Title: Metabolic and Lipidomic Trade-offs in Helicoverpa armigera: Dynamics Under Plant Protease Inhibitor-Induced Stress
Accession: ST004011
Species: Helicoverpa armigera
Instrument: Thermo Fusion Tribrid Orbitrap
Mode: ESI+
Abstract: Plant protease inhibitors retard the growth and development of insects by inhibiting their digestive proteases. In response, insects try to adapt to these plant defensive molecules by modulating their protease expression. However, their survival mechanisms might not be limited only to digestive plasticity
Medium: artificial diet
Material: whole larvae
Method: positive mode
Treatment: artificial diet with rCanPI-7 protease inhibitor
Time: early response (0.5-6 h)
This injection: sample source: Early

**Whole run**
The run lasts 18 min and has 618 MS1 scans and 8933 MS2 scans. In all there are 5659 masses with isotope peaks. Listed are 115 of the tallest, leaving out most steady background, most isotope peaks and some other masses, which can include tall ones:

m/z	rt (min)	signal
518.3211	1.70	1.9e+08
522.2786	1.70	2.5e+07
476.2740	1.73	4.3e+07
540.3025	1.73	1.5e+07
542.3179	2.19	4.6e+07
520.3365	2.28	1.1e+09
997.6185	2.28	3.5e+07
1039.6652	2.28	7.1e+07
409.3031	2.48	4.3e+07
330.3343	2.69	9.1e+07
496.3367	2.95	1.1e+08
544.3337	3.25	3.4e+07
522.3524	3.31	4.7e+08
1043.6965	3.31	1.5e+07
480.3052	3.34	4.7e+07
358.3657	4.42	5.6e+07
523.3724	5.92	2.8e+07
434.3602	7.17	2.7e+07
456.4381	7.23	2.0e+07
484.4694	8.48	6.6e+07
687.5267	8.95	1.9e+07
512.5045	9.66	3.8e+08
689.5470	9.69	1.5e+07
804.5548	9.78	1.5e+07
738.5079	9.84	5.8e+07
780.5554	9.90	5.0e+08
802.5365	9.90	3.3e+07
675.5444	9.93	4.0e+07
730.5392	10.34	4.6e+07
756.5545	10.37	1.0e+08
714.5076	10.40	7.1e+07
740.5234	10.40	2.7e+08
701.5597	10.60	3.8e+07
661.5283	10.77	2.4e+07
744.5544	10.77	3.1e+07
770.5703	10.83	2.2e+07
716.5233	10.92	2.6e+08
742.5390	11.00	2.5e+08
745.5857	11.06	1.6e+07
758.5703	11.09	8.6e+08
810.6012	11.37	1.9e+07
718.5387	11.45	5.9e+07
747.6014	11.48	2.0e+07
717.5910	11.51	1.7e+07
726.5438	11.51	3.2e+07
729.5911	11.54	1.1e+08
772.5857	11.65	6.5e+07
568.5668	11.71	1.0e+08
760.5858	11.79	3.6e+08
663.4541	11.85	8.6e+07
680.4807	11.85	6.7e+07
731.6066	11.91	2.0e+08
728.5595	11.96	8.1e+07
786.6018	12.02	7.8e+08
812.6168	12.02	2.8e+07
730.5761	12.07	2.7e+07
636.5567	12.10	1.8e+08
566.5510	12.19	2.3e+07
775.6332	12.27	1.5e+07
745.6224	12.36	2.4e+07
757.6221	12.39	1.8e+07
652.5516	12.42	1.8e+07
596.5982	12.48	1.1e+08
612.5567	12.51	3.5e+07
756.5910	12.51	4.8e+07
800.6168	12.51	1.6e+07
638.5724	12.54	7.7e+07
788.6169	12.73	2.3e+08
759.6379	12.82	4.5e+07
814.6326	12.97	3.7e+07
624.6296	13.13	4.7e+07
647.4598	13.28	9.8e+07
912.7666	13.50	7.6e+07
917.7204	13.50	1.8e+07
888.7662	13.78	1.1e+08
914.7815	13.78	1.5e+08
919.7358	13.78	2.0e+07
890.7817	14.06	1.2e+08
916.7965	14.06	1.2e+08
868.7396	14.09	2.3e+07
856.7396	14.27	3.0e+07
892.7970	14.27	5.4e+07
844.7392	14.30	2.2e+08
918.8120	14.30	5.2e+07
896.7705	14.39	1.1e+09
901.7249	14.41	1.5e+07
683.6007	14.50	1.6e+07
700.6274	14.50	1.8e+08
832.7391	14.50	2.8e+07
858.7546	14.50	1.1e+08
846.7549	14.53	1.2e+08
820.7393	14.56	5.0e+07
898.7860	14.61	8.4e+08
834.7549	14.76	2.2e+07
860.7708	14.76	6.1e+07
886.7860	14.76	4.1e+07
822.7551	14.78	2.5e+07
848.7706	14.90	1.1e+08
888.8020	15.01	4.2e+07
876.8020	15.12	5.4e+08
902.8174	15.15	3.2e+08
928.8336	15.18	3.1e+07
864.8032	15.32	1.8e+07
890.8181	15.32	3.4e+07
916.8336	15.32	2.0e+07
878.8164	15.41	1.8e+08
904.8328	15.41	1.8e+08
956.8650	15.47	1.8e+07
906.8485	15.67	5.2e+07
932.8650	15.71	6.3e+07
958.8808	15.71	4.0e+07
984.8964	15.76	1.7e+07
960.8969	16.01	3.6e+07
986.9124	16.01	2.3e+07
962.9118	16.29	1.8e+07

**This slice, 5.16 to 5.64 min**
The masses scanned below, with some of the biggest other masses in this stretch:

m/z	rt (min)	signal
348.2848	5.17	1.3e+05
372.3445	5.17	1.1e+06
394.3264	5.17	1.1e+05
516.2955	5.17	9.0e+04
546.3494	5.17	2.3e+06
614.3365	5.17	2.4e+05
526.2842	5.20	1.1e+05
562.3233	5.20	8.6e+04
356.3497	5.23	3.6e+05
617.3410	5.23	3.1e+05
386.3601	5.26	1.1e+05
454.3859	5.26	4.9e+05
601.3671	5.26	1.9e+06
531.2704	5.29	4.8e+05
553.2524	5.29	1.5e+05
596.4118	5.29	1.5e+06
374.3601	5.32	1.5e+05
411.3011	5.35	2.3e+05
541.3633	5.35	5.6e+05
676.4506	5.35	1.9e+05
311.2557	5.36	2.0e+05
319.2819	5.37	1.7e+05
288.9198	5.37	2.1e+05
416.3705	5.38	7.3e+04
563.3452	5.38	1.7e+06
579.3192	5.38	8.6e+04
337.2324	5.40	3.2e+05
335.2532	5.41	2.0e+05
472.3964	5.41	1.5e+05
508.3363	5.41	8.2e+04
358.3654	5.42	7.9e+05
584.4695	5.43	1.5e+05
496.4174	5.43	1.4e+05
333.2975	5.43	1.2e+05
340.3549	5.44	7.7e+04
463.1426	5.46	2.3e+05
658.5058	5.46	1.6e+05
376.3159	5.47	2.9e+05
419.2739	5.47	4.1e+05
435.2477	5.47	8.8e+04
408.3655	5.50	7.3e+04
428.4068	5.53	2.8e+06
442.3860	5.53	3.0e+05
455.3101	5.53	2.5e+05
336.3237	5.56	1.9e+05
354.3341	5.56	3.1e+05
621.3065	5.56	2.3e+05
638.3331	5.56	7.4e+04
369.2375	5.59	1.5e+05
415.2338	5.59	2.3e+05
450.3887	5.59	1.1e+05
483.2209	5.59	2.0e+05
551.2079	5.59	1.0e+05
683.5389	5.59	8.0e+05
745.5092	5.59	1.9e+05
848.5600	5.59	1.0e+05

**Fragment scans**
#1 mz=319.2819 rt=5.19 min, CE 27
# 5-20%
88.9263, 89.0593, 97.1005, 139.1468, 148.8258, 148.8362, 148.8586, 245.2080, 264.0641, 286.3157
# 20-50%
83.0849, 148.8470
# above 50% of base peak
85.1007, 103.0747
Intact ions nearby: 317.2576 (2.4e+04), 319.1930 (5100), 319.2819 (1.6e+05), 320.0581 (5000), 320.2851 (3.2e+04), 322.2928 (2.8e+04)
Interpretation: Ion C18H39O4+, likely [M+H]+ of C18H38O4; structure open. Confidence 0.93. Class: Organooxygen compounds.
Peak assignments: 83.0849 C6H11+; 85.1007 C6H13+; 97.1005 C7H13+; 103.0747 C5H11O2+; 139.1468 C10H19+; 245.2080 C14H29O3+ (loss of C4H10O)
Structure candidates for C18H38O4 [M+H]+, most likely first: 0.11 1-[2-[2-(2-methoxyethoxy)ethoxy]ethoxy]undecane, CCCCCCCCCCCOCCOCCOCCOC; 0.89 not listed

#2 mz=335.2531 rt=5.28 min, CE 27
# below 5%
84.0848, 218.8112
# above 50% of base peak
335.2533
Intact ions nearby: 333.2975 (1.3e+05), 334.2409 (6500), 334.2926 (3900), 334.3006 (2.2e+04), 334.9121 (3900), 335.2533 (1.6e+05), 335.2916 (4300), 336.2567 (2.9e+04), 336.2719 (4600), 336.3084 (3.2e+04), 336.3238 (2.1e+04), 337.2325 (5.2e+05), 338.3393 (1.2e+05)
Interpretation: Ion formula C19H36NaO3+; adduct and structure open. This ion alone may not settle the call.

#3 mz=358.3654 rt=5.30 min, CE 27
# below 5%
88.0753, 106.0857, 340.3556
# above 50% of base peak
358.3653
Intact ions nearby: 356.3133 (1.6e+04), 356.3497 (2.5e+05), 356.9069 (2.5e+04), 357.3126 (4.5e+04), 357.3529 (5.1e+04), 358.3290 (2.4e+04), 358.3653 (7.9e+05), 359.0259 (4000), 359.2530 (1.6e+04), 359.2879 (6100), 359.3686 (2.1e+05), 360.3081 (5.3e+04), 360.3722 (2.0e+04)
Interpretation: Ion formula C22H48NO2+; adduct and structure open. Confidence 1.00.
Peak assignments: 340.3556 C22H46NO+ (loss of H2O); 358.3653 precursor

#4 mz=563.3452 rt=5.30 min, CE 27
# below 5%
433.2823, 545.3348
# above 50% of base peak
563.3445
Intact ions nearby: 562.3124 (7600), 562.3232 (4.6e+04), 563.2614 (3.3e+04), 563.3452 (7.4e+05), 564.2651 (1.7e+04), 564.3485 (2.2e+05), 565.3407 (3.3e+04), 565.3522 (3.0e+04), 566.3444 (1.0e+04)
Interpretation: Ion C29H52N2NaO5S+, likely [M+Na]+ of C29H52N2O5S; structure open. Confidence 0.84. Class: Fatty Acyls. This ion alone may not settle the call.
Peak assignments: 545.3348 C29H50N2NaO4S+ (loss of H2O); 563.3445 precursor

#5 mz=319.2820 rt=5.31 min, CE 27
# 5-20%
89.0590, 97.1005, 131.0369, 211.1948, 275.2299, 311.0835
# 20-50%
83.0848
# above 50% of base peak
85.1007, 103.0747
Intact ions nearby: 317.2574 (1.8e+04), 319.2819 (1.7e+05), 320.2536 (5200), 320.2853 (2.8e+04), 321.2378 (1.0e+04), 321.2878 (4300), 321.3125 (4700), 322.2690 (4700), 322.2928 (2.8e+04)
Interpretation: Ion C18H39O4+, likely [M+H]+ of C18H38O4; structure open. Confidence 0.95. Class: Organooxygen compounds.
Peak assignments: 83.0848 C6H11+; 85.1007 C6H13+; 97.1005 C7H13+; 103.0747 C5H11O2+
Structure candidates for C18H38O4 [M+H]+, most likely first: 0.11 1-[2-[2-(2-methoxyethoxy)ethoxy]ethoxy]undecane, CCCCCCCCCCCOCCOCCOCCOC; 0.89 not listed

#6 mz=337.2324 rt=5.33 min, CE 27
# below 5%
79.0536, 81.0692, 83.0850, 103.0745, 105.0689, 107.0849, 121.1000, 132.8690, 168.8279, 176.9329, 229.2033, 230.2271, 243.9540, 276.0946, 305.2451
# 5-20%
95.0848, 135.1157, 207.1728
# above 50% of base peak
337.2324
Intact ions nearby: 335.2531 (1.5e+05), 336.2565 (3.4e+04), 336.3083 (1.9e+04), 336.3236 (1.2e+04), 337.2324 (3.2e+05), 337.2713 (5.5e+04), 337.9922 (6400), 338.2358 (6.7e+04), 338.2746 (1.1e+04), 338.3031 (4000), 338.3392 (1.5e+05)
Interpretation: Tentative composition C18H34NaO4+. This scan alone may not settle the call. Confidence 0.68.
Peak assignments: 79.0536 C6H7+; 81.0692 C6H9+; 83.0850 C6H11+; 95.0848 C7H11+; 103.0745 C5H11O2+; 105.0689 C8H9+; 107.0849 C8H11+; 121.1000 C9H13+; 135.1157 C10H15+; 207.1728 C14H23O+; 337.2324 precursor

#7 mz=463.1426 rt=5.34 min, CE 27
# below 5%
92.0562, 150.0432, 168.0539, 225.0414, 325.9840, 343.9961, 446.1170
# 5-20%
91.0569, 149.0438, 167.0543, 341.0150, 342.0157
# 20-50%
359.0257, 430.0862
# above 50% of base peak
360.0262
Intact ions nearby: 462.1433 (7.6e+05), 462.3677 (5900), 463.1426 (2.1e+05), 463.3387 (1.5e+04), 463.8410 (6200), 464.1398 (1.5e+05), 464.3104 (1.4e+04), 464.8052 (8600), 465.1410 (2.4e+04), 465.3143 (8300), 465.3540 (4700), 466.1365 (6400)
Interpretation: Reads as siloxane background ion. This scan alone may not settle the call. Confidence 0.93.

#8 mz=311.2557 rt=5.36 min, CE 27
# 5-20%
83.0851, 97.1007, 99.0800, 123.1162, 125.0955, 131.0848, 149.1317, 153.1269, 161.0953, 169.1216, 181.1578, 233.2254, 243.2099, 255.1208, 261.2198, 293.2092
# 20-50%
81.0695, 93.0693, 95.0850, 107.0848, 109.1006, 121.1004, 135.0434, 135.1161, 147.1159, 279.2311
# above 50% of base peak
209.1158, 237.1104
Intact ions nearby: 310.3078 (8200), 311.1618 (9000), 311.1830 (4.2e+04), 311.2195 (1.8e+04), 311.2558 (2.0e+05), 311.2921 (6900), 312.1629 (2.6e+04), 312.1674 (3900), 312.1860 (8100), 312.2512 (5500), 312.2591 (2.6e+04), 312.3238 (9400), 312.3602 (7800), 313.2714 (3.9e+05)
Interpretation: Ion formula C19H35O3+; adduct and structure open. Confidence 0.99.
Peak assignments: 81.0695 C6H9+; 83.0851 C6H11+; 93.0693 C7H9+; 95.0850 C7H11+; 97.1007 C7H13+; 99.0800 C6H11O+; 107.0848 C8H11+; 109.1006 C8H13+; 121.1004 C9H13+; 123.1162 C9H15+; 125.0955 C8H13O+; 131.0848 C10H11+; 135.1161 C10H15+; 147.1159 C11H15+; 149.1317 C11H17+; 153.1269 C10H17O+; 161.0953 C11H13O+; 169.1216 C10H17O2+; 181.1578 C12H21O+; 233.2254 C17H29+ (loss of C2H6O3); 243.2099 C18H27+; 261.2198 C18H29O+; 279.2311 C18H31O2+ (loss of CH4O)

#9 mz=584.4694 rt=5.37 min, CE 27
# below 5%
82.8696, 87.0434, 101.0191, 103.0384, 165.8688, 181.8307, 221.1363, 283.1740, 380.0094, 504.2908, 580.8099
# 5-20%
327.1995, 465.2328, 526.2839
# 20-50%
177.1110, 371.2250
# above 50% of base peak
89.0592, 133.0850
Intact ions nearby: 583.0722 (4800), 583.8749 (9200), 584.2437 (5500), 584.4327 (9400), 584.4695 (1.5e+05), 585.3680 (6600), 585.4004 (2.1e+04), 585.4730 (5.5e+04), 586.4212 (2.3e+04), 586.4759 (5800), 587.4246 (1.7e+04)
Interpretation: Tentatively CCCCCCCCCCCCCCOCCOCCOCCOCCOCCOCCOCCOCCO or a related isomer (C30H62O9, [M+NH4]+). Confidence 0.58. Class: Organooxygen compounds.
Peak assignments: 87.0434 C4H7O2+; 89.0592 C4H9O2+; 133.0850 C6H13O3+; 177.1110 C8H17O4+; 221.1363 C10H21O5+; 327.1995 C14H31O8+; 371.2250 C16H35O9+

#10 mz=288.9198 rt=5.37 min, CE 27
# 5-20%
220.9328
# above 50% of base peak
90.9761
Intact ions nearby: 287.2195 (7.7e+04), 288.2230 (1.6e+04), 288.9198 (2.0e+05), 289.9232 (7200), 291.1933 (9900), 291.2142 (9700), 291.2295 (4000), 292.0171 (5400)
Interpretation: Reads as inorganic or metal-containing ion. Confidence 0.65.

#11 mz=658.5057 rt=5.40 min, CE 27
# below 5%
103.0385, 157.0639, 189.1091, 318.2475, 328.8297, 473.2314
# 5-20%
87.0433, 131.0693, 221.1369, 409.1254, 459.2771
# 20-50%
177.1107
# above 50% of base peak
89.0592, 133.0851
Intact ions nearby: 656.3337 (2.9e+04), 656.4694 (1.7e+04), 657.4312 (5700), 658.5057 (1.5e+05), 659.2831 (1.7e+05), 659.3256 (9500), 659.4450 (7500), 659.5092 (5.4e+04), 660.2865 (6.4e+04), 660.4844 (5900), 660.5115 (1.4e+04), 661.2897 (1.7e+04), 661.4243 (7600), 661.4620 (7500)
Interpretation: Ion C33H72NO11+, likely [M+NH4]+ of C33H68O11; structure open. Confidence 0.77. Class: Organooxygen compounds.
Peak assignments: 87.0433 C4H7O2+; 89.0592 C4H9O2+; 131.0693 C6H11O3+; 133.0851 C6H13O3+; 177.1107 C8H17O4+; 221.1369 C10H21O5+; 459.2771 C20H43O11+
Structure candidates for C33H68O11 [M+NH4]+, most likely first: 0.23 C13-Alcohol-10-ethoxylate, CCCCCCCCCCCCCOCCOCCOCCOCCOCCOCCOCCOCCOCCOCCO; 0.20 CCCCCCCCCCCC(C)OCCOCCOCCOCCOCCOCCOCCOCCOCCOCCO; 0.05 CC(C)CCCCCCCCCCOCCOCCOCCOCCOCCOCCOCCOCCOCCOCCO; 0.52 not listed

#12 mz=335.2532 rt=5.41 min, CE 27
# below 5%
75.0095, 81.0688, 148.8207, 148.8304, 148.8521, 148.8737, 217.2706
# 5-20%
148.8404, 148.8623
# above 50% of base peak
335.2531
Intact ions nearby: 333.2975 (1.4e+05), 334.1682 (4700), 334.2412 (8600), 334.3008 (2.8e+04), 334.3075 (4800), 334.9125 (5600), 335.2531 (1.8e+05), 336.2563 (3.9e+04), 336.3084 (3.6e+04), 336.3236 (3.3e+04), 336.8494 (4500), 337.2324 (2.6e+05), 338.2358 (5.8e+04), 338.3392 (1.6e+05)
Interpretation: Tentative composition C19H36NaO3+. This ion alone may not settle the call.

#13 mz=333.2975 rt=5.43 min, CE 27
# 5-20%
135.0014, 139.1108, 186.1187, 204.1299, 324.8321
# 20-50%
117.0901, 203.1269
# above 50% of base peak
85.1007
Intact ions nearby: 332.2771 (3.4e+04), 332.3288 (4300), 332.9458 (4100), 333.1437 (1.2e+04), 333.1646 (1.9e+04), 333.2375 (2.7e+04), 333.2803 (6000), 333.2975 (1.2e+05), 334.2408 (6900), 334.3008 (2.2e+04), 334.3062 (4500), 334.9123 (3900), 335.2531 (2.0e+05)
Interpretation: Tentative composition C19H41O4+. This scan alone may not settle the call. Confidence 0.77.
Peak assignments: 85.1007 C6H13+; 117.0901 C6H13O2+; 139.1108 C9H15O+
Structure candidates for C19H40O4 [M+H]+, most likely first: 0.05 2-[2-[2-(2-propylheptoxy)propoxy]propoxy]propan-1-ol, CCCCCC(CCC)COC(C)COC(C)COC(C)CO; 0.04 2-[2-(2-tridecoxyethoxy)ethoxy]ethanol, CCCCCCCCCCCCCOCCOCCOCCO; 0.03 2-[2-(2-decoxypropoxy)propoxy]propan-1-ol, CCCCCCCCCCOC(C)COC(C)COC(C)CO; 0.88 not listed

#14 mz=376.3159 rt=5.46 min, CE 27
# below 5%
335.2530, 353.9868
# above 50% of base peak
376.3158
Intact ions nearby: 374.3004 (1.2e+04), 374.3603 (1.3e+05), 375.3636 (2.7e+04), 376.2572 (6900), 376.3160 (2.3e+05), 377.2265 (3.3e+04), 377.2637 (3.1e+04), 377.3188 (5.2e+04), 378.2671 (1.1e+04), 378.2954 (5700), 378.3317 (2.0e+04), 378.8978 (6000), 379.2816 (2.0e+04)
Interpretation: Tentative composition C22H43NNaO2+. This ion alone may not settle the call.

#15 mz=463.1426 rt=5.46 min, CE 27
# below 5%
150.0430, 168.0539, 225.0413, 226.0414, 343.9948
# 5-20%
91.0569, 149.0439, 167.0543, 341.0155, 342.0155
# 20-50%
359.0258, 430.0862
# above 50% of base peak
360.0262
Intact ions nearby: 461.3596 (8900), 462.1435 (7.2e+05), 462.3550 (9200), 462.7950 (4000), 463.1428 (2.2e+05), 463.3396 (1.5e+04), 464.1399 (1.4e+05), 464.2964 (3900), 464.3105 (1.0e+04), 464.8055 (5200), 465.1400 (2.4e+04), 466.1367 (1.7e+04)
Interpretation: Reads as siloxane background ion. This scan alone may not settle the call. Confidence 0.92.

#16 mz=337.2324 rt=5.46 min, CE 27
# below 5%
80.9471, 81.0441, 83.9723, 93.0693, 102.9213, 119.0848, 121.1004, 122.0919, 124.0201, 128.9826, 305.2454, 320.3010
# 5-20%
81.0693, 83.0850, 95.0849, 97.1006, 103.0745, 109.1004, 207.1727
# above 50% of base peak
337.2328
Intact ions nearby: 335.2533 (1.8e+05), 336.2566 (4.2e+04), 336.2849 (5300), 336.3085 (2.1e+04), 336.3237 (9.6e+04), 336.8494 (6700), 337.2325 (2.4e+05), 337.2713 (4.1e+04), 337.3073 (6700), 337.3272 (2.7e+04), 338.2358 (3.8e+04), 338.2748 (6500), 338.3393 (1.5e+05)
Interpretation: Tentative composition C18H34NaO4+. Confidence 0.70.
Peak assignments: 81.0693 C6H9+; 83.0850 C6H11+; 93.0693 C7H9+; 95.0849 C7H11+; 97.1006 C7H13+; 103.0745 C5H11O2+; 109.1004 C8H13+; 119.0848 C9H11+; 121.1004 C9H13+; 207.1727 C14H23O+; 337.2328 precursor

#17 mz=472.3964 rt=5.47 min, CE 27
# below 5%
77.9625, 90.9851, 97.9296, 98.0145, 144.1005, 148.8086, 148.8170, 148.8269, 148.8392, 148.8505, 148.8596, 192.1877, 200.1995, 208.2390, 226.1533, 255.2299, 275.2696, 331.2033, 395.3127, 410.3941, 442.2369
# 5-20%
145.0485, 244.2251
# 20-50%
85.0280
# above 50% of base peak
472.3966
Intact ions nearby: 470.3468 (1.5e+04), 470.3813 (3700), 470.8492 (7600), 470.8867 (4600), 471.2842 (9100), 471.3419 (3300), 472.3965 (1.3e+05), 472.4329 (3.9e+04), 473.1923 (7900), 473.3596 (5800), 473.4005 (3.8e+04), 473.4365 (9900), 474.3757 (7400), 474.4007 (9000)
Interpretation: Tentatively the lipid CAR 20:0;O (C27H53NO5, [M+H]+). Confidence 0.58.
Peak assignments: 85.0280 C4H5O2+; 144.1005 C7H14NO2+; 145.0485 C6H9O4+; 200.1995 C12H26NO+; 244.2251 C14H30NO2+; 255.2299 C16H31O2+; 395.3127 C24H43O4+; 410.3941 C26H52NO2+ (loss of CH2O3); 472.3966 precursor

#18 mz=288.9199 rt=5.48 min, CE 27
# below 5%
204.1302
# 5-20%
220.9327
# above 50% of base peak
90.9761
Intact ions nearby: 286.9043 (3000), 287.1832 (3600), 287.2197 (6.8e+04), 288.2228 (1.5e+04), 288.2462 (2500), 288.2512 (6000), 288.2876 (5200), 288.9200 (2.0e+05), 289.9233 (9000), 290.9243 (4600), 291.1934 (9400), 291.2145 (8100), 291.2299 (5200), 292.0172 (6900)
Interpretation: Reads as inorganic or metal-containing ion. Confidence 0.65.

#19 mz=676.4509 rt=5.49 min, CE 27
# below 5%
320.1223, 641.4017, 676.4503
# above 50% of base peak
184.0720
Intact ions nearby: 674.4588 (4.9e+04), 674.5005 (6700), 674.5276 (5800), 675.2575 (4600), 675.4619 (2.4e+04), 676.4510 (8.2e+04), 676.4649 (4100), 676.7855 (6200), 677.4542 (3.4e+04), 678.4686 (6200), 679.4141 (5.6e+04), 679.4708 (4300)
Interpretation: Ion formula C35H67NO9P+; adduct and structure open. Confidence 0.94. Class: Glycerophospholipids. This scan alone may not settle the call.
Peak assignments: 184.0720 C5H15NO4P+; 676.4503 precursor

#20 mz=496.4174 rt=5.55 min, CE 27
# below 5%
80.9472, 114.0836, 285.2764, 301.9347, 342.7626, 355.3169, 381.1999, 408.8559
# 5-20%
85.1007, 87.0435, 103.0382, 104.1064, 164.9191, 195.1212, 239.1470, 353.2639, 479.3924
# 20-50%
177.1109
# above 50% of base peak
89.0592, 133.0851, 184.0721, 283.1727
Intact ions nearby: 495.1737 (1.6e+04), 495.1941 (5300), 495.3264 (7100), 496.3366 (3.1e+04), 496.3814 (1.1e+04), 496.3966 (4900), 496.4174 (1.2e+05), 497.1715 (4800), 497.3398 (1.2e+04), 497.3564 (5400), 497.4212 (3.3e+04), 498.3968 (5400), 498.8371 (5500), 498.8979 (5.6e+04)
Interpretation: Small ions: 104.1064 C5H14NO+, 103.0382 C4H7O3+, 89.0592 C4H9O2+, 87.0435 C4H7O2+, 85.1007 C6H13+. Often a marker: 89.0592 (polyethylene glycol unit); isomers are possible.

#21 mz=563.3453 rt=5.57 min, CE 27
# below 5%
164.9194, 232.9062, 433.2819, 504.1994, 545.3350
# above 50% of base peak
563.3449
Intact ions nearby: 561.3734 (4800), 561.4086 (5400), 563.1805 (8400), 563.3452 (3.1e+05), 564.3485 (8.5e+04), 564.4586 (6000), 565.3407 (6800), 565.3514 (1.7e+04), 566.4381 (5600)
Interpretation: Tentative composition C29H52N2NaO5S+. This ion alone may not settle the call.

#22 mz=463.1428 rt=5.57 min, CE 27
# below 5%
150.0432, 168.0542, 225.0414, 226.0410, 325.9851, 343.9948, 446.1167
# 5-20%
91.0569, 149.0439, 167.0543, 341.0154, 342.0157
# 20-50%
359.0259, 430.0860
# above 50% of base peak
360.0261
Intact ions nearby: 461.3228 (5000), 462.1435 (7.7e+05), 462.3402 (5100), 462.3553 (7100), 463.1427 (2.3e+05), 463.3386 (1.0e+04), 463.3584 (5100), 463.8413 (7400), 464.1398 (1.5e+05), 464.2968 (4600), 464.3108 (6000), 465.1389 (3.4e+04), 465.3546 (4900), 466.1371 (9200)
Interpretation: Reads as siloxane background ion. This scan alone may not settle the call. Confidence 0.93.

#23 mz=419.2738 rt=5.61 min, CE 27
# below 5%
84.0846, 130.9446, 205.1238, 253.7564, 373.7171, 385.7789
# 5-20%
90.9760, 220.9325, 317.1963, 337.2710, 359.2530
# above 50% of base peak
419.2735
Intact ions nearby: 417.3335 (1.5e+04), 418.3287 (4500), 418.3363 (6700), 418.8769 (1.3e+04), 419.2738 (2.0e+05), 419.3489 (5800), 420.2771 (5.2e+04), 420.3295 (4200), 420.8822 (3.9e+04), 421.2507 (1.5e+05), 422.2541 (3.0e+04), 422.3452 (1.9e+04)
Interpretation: Tentative composition C23H40NaO5+. This scan alone may not settle the call.

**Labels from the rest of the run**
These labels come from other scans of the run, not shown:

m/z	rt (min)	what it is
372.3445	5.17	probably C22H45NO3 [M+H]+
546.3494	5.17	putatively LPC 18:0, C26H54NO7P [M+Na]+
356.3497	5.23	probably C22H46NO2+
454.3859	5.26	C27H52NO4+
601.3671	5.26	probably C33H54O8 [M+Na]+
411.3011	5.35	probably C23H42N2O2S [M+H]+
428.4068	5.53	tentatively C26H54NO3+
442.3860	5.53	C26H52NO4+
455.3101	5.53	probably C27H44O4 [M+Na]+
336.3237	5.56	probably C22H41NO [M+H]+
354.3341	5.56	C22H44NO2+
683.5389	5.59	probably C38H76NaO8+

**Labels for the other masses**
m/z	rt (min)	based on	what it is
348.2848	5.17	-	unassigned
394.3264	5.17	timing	probably [M+Na]+ of the molecule that gives 372.3445 (C22H45NO3)
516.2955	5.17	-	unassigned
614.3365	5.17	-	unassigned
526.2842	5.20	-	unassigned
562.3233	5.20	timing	probably [M+K]+ of the molecule that gives 546.3494 (putatively LPC 18:0)
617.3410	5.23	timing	probably [M+K]+ of the molecule that gives 601.3671 (C33H54O8)
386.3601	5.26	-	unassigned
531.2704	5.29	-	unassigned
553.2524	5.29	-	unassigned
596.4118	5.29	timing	probably [M+NH4]+ of the molecule that gives 601.3671 (C33H54O8)
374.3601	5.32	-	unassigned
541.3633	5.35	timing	probably [M+H]+ of the molecule that gives 563.3452 (C29H52N2O5S)
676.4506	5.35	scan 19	probably C35H67NO9P+
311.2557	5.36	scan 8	C19H35O3+
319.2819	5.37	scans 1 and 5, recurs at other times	probably C18H38O4 [M+H]+ (perhaps background, or a peak's tail)
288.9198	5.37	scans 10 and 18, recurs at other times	probably an inorganic or metal-containing ion (perhaps background, or a peak's tail)
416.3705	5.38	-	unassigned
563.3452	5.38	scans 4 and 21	probably C29H52N2O5S [M+Na]+
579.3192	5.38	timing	probably [M+K]+ of the molecule that gives 563.3452 (C29H52N2O5S)
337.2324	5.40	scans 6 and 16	tentatively C18H34NaO4+
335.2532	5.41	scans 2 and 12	probably C19H36NaO3+
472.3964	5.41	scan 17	tentatively CAR 20:0;O, C27H53NO5 [M+H]+
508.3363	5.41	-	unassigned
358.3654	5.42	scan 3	C22H48NO2+
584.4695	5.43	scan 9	tentatively CCCCCCCCCCCCCCOCCOCCOCCOCCOCCOCCOCCOCCO or an isomer, C30H62O9 [M+NH4]+, usually a lab contaminant
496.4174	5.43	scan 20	unassigned
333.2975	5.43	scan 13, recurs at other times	tentatively C19H41O4+ (perhaps background, or a peak's tail)
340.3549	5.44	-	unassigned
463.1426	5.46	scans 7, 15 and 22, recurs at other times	probably a siloxane background ion (perhaps background, or a peak's tail)
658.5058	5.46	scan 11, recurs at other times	probably C33H68O11 [M+NH4]+ (perhaps background, or a peak's tail)
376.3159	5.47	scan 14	tentatively C22H43NNaO2+
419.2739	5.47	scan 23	tentatively C23H40NaO5+
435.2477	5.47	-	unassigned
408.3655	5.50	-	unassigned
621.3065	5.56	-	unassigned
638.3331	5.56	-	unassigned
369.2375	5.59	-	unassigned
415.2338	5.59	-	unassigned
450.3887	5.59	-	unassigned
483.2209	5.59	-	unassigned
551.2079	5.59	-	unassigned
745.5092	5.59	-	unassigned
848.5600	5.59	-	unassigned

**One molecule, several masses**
- At 5.17 min, 2 masses probably come from one molecule, putatively LPC 18:0 (C26H54NO7P): 546.3494 [M+Na]+ and 562.3233 [M+K]+.
- At 5.17 min, 2 masses probably come from one molecule, C22H45NO3: 372.3445 [M+H]+ and 394.3264 [M+Na]+.
- At 5.26 min, 3 masses probably come from one molecule, C33H54O8: 601.3671 [M+Na]+, 596.4118 [M+NH4]+ and 617.3410 [M+K]+.
- At 5.38 min, 3 masses probably come from one molecule, C29H52N2O5S: 563.3452 [M+Na]+, 541.3633 [M+H]+ and 579.3192 [M+K]+.